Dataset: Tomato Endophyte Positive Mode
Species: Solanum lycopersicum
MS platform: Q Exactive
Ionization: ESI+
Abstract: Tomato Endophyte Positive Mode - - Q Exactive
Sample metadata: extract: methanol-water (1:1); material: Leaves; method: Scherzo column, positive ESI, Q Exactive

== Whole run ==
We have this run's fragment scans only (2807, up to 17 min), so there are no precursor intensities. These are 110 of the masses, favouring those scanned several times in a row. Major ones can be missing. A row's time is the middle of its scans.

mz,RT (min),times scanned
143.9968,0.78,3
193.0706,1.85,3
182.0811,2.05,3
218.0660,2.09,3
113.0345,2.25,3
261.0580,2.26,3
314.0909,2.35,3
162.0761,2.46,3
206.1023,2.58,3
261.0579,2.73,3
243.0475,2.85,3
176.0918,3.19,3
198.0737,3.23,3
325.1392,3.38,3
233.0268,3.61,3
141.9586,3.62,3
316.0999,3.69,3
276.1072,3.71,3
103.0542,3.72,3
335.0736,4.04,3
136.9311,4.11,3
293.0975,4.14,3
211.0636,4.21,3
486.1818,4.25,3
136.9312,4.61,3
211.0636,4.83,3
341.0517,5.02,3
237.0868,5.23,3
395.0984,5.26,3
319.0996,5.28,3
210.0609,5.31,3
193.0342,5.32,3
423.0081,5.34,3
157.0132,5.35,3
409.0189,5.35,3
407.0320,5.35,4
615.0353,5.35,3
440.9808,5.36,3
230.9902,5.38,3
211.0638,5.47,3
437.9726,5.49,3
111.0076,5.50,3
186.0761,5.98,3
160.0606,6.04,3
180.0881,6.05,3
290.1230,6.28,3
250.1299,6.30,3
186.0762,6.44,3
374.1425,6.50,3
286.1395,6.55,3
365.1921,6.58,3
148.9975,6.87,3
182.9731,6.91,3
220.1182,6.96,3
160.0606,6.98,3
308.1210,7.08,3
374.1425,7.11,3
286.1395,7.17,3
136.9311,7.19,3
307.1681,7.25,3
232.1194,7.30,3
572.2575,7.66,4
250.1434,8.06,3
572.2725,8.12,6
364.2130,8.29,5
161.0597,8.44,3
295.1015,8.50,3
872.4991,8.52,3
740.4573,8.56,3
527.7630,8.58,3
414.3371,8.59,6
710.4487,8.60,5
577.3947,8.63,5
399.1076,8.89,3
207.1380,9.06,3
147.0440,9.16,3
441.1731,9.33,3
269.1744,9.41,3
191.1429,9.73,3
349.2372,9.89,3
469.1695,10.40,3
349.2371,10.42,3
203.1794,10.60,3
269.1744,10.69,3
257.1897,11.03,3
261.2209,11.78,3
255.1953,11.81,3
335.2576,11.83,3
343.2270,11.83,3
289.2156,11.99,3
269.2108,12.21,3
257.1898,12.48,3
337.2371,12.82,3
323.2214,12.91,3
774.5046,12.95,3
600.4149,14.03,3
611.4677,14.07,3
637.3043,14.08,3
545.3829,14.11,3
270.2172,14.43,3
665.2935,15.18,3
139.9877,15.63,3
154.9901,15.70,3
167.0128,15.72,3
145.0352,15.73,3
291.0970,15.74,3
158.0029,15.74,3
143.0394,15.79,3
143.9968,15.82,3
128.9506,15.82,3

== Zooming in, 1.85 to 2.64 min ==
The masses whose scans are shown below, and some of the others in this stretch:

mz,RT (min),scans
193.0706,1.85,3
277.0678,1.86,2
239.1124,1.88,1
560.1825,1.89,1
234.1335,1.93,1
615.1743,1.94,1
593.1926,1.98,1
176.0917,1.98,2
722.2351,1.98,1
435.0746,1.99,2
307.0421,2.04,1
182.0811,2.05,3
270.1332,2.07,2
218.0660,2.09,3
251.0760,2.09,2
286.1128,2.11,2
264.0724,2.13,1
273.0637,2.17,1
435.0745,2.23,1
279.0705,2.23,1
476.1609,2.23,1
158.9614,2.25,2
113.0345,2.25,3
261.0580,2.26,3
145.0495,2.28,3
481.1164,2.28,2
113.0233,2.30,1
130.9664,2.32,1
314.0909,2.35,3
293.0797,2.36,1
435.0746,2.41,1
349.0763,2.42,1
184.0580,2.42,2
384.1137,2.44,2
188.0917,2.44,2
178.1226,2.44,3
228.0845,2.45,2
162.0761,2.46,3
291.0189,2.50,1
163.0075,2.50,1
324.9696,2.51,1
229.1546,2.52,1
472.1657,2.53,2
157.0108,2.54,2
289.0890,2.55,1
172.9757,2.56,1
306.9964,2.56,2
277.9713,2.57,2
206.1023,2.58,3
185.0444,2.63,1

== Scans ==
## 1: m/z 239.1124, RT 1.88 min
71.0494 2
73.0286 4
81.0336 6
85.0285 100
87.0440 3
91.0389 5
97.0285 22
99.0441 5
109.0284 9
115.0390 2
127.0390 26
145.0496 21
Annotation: Ion C9H19O7+, likely [M+H]+ of C9H18O7; structure open.
Peaks:
145.0496: C6H9O4+
127.0390: C6H7O3+
109.0284: C6H5O2+
99.0441: C5H7O2+
97.0285: C5H5O2+
91.0389: C3H7O3+
85.0285: C4H5O2+
81.0336: C5H5O+

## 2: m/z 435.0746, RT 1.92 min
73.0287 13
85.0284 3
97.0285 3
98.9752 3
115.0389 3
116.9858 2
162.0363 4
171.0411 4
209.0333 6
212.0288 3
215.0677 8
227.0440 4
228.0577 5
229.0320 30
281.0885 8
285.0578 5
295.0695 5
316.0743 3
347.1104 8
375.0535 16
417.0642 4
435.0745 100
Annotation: Ion formula probably C14H20NaO14+. This scan alone may not settle the call.
Peaks:
435.0745: C14H20NaO14+ precursor
417.0642: C14H18NaO13+
375.0535: C12H16NaO12+
285.0578: C10H14NaO8+
229.0320: C7H10NaO7+
215.0677: C11H12NaO3+
171.0411: C9H8NaO2+
115.0389: C5H7O3+
97.0285: C5H5O2+
85.0284: C4H5O2+
73.0287: C3H5O2+

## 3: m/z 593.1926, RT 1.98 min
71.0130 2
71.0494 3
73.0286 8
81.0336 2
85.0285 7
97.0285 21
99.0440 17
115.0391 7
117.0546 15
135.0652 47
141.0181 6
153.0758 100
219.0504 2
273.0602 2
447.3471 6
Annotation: Ion C21H37O19+, likely [M+H]+ of C21H36O19; structure open. This ion alone may not settle the call.
Peaks:
153.0758: C5H13O5+
141.0181: C6H5O4+
135.0652: C5H11O4+
117.0546: C5H9O3+
115.0391: C5H7O3+
99.0440: C5H7O2+
97.0285: C5H5O2+
85.0285: C4H5O2+
73.0286: C3H5O2+

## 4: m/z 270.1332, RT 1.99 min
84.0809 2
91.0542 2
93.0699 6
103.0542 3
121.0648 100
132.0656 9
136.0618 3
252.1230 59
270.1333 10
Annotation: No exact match. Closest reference: 3-hydroxypentanoyl tyramine, CCC(O)CC(=O)NCCc1ccc(O)cc1 ([M+H]+ 238.1438), shifted by +31.9898 (+O2). Formula C13H19NO5, [M+H]+. Likely change: two more oxygens. The link is tentative.
Peaks:
270.1333: C13H20NO5+ precursor
252.1230: C13H18NO4+
132.0656: C5H10NO3+
121.0648: C8H9O+
103.0542: C8H7+
93.0699: C7H9+
91.0542: C7H7+

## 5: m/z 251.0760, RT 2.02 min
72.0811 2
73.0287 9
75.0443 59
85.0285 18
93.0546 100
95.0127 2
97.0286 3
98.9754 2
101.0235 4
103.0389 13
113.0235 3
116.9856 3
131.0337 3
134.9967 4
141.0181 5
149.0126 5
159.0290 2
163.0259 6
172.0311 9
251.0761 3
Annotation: Ion formula probably C9H15O8+.
Peaks:
251.0761: C9H15O8+ precursor
141.0181: C6H5O4+
103.0389: C4H7O3+
93.0546: C3H9O3+
85.0285: C4H5O2+
75.0443: C3H7O2+
73.0287: C3H5O2+
Possible structures for C9H14O8 [M+H]+ (probability):
O=C1OC(C(O)CO)C(OCC(O)CO)=C1O: 0.19
O=C1OC(C(O)CO)C(O)=C1OCC(O)CO: 0.12
O=C1OC(C(CO)OCC(O)CO)C(O)=C1O: 0.05
none of these: 0.64

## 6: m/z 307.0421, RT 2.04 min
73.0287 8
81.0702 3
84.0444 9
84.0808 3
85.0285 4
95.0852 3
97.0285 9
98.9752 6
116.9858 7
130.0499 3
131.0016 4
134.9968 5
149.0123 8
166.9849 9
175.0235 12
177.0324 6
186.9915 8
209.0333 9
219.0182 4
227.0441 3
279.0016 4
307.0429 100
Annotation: Low-mass fragments fit 130.0499 C5H8NO3+, 97.0285 C5H5O2+, 95.0852 C7H11+, 85.0285 C4H5O2+, 84.0808 C5H10N+, 84.0444 C4H6NO+, 81.0702 C6H9+, 73.0287 C3H5O2+.

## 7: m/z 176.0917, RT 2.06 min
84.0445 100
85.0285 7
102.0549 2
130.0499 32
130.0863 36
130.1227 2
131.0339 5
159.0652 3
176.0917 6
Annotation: [M+H]+ of C7H13NO4, probably Poly(gamma-ethyl L-glutamate), CCOC(=O)CCC(N)C(=O)O. Class: Carboxylic acids and derivatives.
Peaks:
176.0917: C7H14NO4+ precursor
131.0339: C5H7O4+
130.0863: C6H12NO2+
130.0499: C5H8NO3+
85.0285: C4H5O2+
84.0445: C4H6NO+
Possible structures for C7H13NO4 [M+H]+ (probability):
Poly(gamma-ethyl L-glutamate), CCOC(=O)CCC(N)C(=O)O: 0.77
none of these: 0.23

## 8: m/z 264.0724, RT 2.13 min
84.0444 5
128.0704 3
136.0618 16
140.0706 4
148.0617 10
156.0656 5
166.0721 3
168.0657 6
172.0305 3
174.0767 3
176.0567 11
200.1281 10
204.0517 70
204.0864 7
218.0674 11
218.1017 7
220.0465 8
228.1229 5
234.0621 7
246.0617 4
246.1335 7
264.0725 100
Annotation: Ion C10H10N5O4+, likely [M+H]+ of C10H9N5O4; structure open.
Peaks:
264.0725: C10H10N5O4+ precursor
246.0617: C10H8N5O3+
234.0621: C9H8N5O3+
220.0465: C8H6N5O3+
218.0674: C9H8N5O2+
204.0517: C8H6N5O2+
176.0567: C7H6N5O+
174.0767: C8H8N5+
168.0657: C8H10NO3+
166.0721: C6H8N5O+
148.0617: C6H6N5+
140.0706: C7H10NO2+
136.0618: C5H6N5+
84.0444: C4H6NO+

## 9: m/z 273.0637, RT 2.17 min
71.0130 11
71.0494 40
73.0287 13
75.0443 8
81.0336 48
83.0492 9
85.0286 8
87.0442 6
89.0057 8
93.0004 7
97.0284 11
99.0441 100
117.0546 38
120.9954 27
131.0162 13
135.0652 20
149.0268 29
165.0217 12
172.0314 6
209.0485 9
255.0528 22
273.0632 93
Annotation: Ion C8H17O8S+, likely [M+H]+ of C8H16O8S; structure open. Class: Organooxygen compounds.
Peaks:
273.0632: C8H17O8S+ precursor
255.0528: C8H15O7S+
209.0485: C7H13O5S+
165.0217: C5H9O4S+
149.0268: C5H9O3S+
135.0652: C5H11O4+
131.0162: C5H7O2S+
120.9954: C3H5O3S+
117.0546: C5H9O3+
99.0441: C5H7O2+
97.0284: C5H5O2+
93.0004: C2H5O2S+
89.0057: C3H5OS+
87.0442: C4H7O2+
85.0286: C4H5O2+
83.0492: C5H7O+
81.0336: C5H5O+
75.0443: C3H7O2+
73.0287: C3H5O2+
71.0494: C4H7O+
71.0130: C3H3O2+
Possible structures for C8H16O8S [M+H]+ (probability):
O=C(O)C(O)CS(=O)CC(O)C(O)C(O)CO (in silico): 0.17
none of these: 0.83

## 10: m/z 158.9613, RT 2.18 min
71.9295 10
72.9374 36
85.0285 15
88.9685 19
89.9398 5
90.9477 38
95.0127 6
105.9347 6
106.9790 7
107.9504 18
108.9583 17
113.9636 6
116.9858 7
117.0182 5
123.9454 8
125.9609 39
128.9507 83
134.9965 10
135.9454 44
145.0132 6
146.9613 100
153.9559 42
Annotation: Likely salt cluster ion.

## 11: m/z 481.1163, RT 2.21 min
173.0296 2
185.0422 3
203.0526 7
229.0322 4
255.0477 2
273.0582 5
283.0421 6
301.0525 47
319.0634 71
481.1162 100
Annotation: Ion C16H26NaO15+, likely [M+Na]+ of C16H26O15; structure open.
Peaks:
481.1162: C16H26NaO15+ precursor
319.0634: C10H16NaO10+
301.0525: C10H14NaO9+
283.0421: C10H12NaO8+
273.0582: C9H14NaO8+
229.0322: C7H10NaO7+
203.0526: C6H12NaO6+
185.0422: C6H10NaO5+

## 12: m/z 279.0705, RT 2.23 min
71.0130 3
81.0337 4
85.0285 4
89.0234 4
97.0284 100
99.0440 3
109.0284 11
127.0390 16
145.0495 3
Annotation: Composition C10H15O9+; not identified further.
Peaks:
127.0390: C6H7O3+
109.0284: C6H5O2+
97.0284: C5H5O2+
89.0234: C3H5O3+
85.0285: C4H5O2+

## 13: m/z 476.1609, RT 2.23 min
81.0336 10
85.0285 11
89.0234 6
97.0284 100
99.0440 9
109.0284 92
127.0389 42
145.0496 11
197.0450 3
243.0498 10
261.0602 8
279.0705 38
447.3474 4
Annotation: Appears at about the same time as scan 11, and the two masses fit one molecule, C16H26O15, as [M+Na]+ there and [M+NH4]+ here. The ion is then C16H30NO15+.
Peaks:
279.0705: C10H15O9+
261.0602: C10H13O8+
243.0498: C10H11O7+
145.0496: C6H9O4+
127.0389: C6H7O3+
109.0284: C6H5O2+
99.0440: C5H7O2+
97.0284: C5H5O2+
89.0234: C3H5O3+
85.0285: C4H5O2+
81.0336: C5H5O+
Possible structures for C16H26O15 [M+NH4]+ (probability):
O=C(O)CC(O)C(=O)OCC1OC(O)C(O)C(O)C1OC1OC(CO)C(O)C(O)C1O: 0.11
O=C(O)CC(O)C(=O)OCC1(OC2OC(CO)C(O)C(O)C2O)OC(CO)C(O)C1O: 0.05
O=C(O)CC(O)C(=O)OCC1OC(OC2(CO)OC(CO)C(O)C2O)C(O)C(O)C1O (in silico): 0.04
none of these: 0.80

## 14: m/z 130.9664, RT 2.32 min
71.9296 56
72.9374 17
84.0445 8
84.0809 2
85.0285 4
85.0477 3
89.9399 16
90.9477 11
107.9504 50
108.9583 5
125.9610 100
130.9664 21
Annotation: Likely inorganic or metal-containing ion.

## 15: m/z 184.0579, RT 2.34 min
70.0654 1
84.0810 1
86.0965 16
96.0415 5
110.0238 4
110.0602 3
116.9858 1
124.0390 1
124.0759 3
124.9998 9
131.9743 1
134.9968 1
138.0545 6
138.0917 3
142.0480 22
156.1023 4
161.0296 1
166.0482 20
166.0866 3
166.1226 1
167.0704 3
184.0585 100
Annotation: Ion C6H11NNaO4+, likely [M+Na]+ of C6H11NO4; structure open.
Peaks:
184.0585: C6H11NNaO4+ precursor
166.0482: C6H9NNaO3+
142.0480: C4H9NNaO3+
124.0390: C6H6NO2+
110.0602: C6H8NO+
110.0238: C5H4NO2+
96.0415: C3H7NNaO+
70.0654: C4H8N+

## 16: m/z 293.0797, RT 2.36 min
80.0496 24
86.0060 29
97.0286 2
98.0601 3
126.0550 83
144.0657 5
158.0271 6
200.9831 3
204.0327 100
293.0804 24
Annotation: Ion C10H17N2O6S+, likely [M+H]+ of C10H16N2O6S; structure open. Class: Carboxylic acids and derivatives.
Peaks:
293.0804: C10H17N2O6S+ precursor
204.0327: C7H10NO4S+
158.0271: C6H8NO2S+
144.0657: C6H10NO3+
126.0550: C6H8NO2+
86.0060: C3H4NS+
80.0496: C5H6N+
Possible structures for C10H16N2O6S [M+H]+ (probability):
NC(CSC1CC(C(=O)O)NC(C(=O)O)C1)C(=O)O (in silico): 0.16
NC(CSC1CC(C(=O)O)NCC1C(=O)O)C(=O)O (in silico): 0.04
none of these: 0.80

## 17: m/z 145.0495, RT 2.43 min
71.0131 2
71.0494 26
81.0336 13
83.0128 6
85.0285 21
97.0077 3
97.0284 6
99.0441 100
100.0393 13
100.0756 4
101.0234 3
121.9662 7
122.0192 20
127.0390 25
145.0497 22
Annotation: Composition C6H9O4+; not identified further.
Peaks:
145.0497: C6H9O4+ precursor
127.0390: C6H7O3+
99.0441: C5H7O2+
97.0284: C5H5O2+
85.0285: C4H5O2+
83.0128: C4H3O2+
81.0336: C5H5O+
71.0494: C4H7O+

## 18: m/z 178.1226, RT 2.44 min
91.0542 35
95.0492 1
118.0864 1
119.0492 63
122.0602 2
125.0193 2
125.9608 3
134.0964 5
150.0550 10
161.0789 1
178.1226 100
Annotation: Composition C11H16NO+; not identified further.
Peaks:
178.1226: C11H16NO+ precursor
134.0964: C9H12N+
119.0492: C8H7O+
91.0542: C7H7+
Possible structures for C11H16NO [M]+ (probability):
[(E)-2-(4-hydroxyphenyl)ethenyl]-trimethylazanium, C[N+](C)(C)C=Cc1ccc(O)cc1: 0.12
trimethyl(phenacyl)azanium, C[N+](C)(C)CC(=O)c1ccccc1: 0.10
trimethyl-(4-methylbenzoyl)azanium, Cc1ccc(C(=O)[N+](C)(C)C)cc1: 0.06
(2-formylphenyl)methyl-trimethylazanium, C[N+](C)(C)Cc1ccccc1C=O: 0.05
none of these: 0.67

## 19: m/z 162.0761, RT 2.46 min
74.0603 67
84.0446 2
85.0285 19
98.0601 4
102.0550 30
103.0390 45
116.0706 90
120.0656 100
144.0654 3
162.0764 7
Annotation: Appears at about the same time as scan 15, and together they fit one molecule, C6H11NO4, as [M+Na]+ there and [M+H]+ here. So this ion is probably C6H12NO4+.
Peaks:
162.0764: C6H12NO4+ precursor
120.0656: C4H10NO3+
116.0706: C5H10NO2+
103.0390: C4H7O3+
102.0550: C4H8NO2+
98.0601: C5H8NO+
85.0285: C4H5O2+
74.0603: C3H8NO+

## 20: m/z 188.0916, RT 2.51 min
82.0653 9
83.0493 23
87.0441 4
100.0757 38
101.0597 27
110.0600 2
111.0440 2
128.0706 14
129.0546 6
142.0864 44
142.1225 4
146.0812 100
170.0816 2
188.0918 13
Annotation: Ion C8H14NO4+, likely [M+H]+ of C8H13NO4; structure open.
Peaks:
188.0918: C8H14NO4+ precursor
146.0812: C6H12NO3+
142.0864: C7H12NO2+
129.0546: C6H9O3+
128.0706: C6H10NO2+
101.0597: C5H9O2+
100.0757: C5H10NO+
83.0493: C5H7O+
82.0653: C5H8N+
Possible structures for C8H13NO4 [M+H]+ (probability):
5-(acetamidomethyl)oxolane-2-carboxylic acid, CC(=O)NCC1CCC(C(=O)O)O1: 0.09
6-acetamido-2-oxohexanoic acid, CC(=O)NCCCCC(=O)C(=O)O: 0.04
none of these: 0.87

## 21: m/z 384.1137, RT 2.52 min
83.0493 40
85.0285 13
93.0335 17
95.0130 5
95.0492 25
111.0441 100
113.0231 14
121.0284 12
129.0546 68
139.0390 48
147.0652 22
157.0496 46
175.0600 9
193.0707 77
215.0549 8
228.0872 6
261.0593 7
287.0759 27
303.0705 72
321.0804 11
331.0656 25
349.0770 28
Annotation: Composition C13H22NO12+; not identified further.
Peaks:
349.0770: C13H17O11+
331.0656: C13H15O10+
321.0804: C12H17O10+
303.0705: C12H15O9+
287.0759: C12H15O8+
228.0872: C10H14NO5+
215.0549: C9H11O6+
193.0707: C7H13O6+
175.0600: C7H11O5+
157.0496: C7H9O4+
147.0652: C6H11O4+
139.0390: C7H7O3+
129.0546: C6H9O3+
121.0284: C7H5O2+
113.0231: C5H5O3+
111.0441: C6H7O2+
95.0492: C6H7O+
95.0130: C5H3O2+
93.0335: C6H5O+
85.0285: C4H5O2+
83.0493: C5H7O+

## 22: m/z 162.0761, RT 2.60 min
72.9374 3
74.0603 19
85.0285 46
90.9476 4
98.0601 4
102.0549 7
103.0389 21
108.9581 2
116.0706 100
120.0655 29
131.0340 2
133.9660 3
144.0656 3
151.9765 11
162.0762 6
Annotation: This mass peaks at the same time as that of scan 15, and together they fit one molecule, C6H11NO4, as [M+Na]+ there and [M+H]+ here. That would make the ion C6H12NO4+.
Peaks:
162.0762: C6H12NO4+ precursor
120.0655: C4H10NO3+
116.0706: C5H10NO2+
103.0389: C4H7O3+
102.0549: C4H8NO2+
85.0285: C4H5O2+
74.0603: C3H8NO+

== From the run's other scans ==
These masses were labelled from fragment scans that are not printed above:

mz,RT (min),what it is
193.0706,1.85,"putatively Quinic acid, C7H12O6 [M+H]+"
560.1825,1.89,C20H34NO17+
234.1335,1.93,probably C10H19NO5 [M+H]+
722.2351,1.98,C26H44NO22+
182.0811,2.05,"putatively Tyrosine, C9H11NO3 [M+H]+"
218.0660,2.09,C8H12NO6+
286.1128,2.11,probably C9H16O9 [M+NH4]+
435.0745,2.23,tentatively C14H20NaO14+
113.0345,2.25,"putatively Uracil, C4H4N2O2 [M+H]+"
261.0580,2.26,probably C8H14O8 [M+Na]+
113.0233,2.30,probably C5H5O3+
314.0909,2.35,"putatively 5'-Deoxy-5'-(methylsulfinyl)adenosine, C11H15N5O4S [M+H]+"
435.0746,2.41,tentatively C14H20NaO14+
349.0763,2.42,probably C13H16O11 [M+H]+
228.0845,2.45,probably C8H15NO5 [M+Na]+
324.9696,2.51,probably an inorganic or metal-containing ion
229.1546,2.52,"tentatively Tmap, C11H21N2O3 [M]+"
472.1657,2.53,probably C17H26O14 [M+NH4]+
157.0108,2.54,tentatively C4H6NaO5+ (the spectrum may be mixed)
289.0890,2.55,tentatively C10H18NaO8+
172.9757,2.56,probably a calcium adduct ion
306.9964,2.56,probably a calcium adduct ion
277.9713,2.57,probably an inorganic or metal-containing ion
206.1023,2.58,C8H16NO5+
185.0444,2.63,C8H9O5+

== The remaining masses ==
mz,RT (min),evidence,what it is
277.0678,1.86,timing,probably [M+K]+ of the molecule that gives 239.1124 (C9H18O7)
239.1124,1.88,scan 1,probably C9H18O7 [M+H]+
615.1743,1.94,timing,probably [M+Na]+ of the molecule that gives 593.1926 (C21H36O19)
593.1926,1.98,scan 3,probably C21H36O19 [M+H]+
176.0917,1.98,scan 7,"likely Poly(gamma-ethyl L-glutamate), C7H13NO4 [M+H]+"
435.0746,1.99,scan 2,tentatively C14H20NaO14+
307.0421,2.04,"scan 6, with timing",probably [M+K]+ of the molecule that gives 286.1128 (C9H16O9)
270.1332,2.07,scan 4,probably C13H19NO5 [M+H]+
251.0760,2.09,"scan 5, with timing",probably [M+H-H2O]+ of the molecule that gives 286.1128 (C9H16O9)
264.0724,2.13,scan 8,probably C10H9N5O4 [M+H]+
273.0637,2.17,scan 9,probably C8H16O8S [M+H]+
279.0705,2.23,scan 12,C10H15O9+
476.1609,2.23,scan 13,probably C16H26O15 [M+NH4]+
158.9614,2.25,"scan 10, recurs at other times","probably a salt cluster ion (perhaps background, or a peak's tail)"
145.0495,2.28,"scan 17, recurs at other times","C6H9O4+ (perhaps background, or a peak's tail)"
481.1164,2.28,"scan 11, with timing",probably [M+Na]+ of the molecule that gives 476.1609 (C16H26O15)
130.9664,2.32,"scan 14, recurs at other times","probably an inorganic or metal-containing ion (perhaps background, or a peak's tail)"
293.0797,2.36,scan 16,probably C10H16N2O6S [M+H]+
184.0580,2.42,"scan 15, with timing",probably [M+Na]+ of the molecule that gives 162.0761 (C6H11NO4)
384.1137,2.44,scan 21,C13H22NO12+
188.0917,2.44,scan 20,probably C8H13NO4 [M+H]+
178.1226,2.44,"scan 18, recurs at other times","C11H16NO+ (perhaps background, or a peak's tail)"
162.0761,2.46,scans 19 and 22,probably C6H11NO4 [M+H]+
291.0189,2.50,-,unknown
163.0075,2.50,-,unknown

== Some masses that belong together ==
- At 1.88 min, 2 masses probably come from one molecule, C9H18O7: 239.1124 [M+H]+ and 277.0678 [M+K]+.
- At 1.98 min, 2 masses probably come from one molecule, C21H36O19: 593.1926 [M+H]+ and 615.1743 [M+Na]+.
- At 2.11 min, 3 masses probably come from one molecule, C9H16O9: 286.1128 [M+NH4]+, 307.0421 [M+K]+ and 251.0760 [M+H-H2O]+.
- At 2.23 min, 2 masses probably come from one molecule, C16H26O15: 476.1609 [M+NH4]+ and 481.1164 [M+Na]+.
- At 2.46 min, 2 masses probably come from one molecule, C6H11NO4: 162.0761 [M+H]+ and 184.0580 [M+Na]+.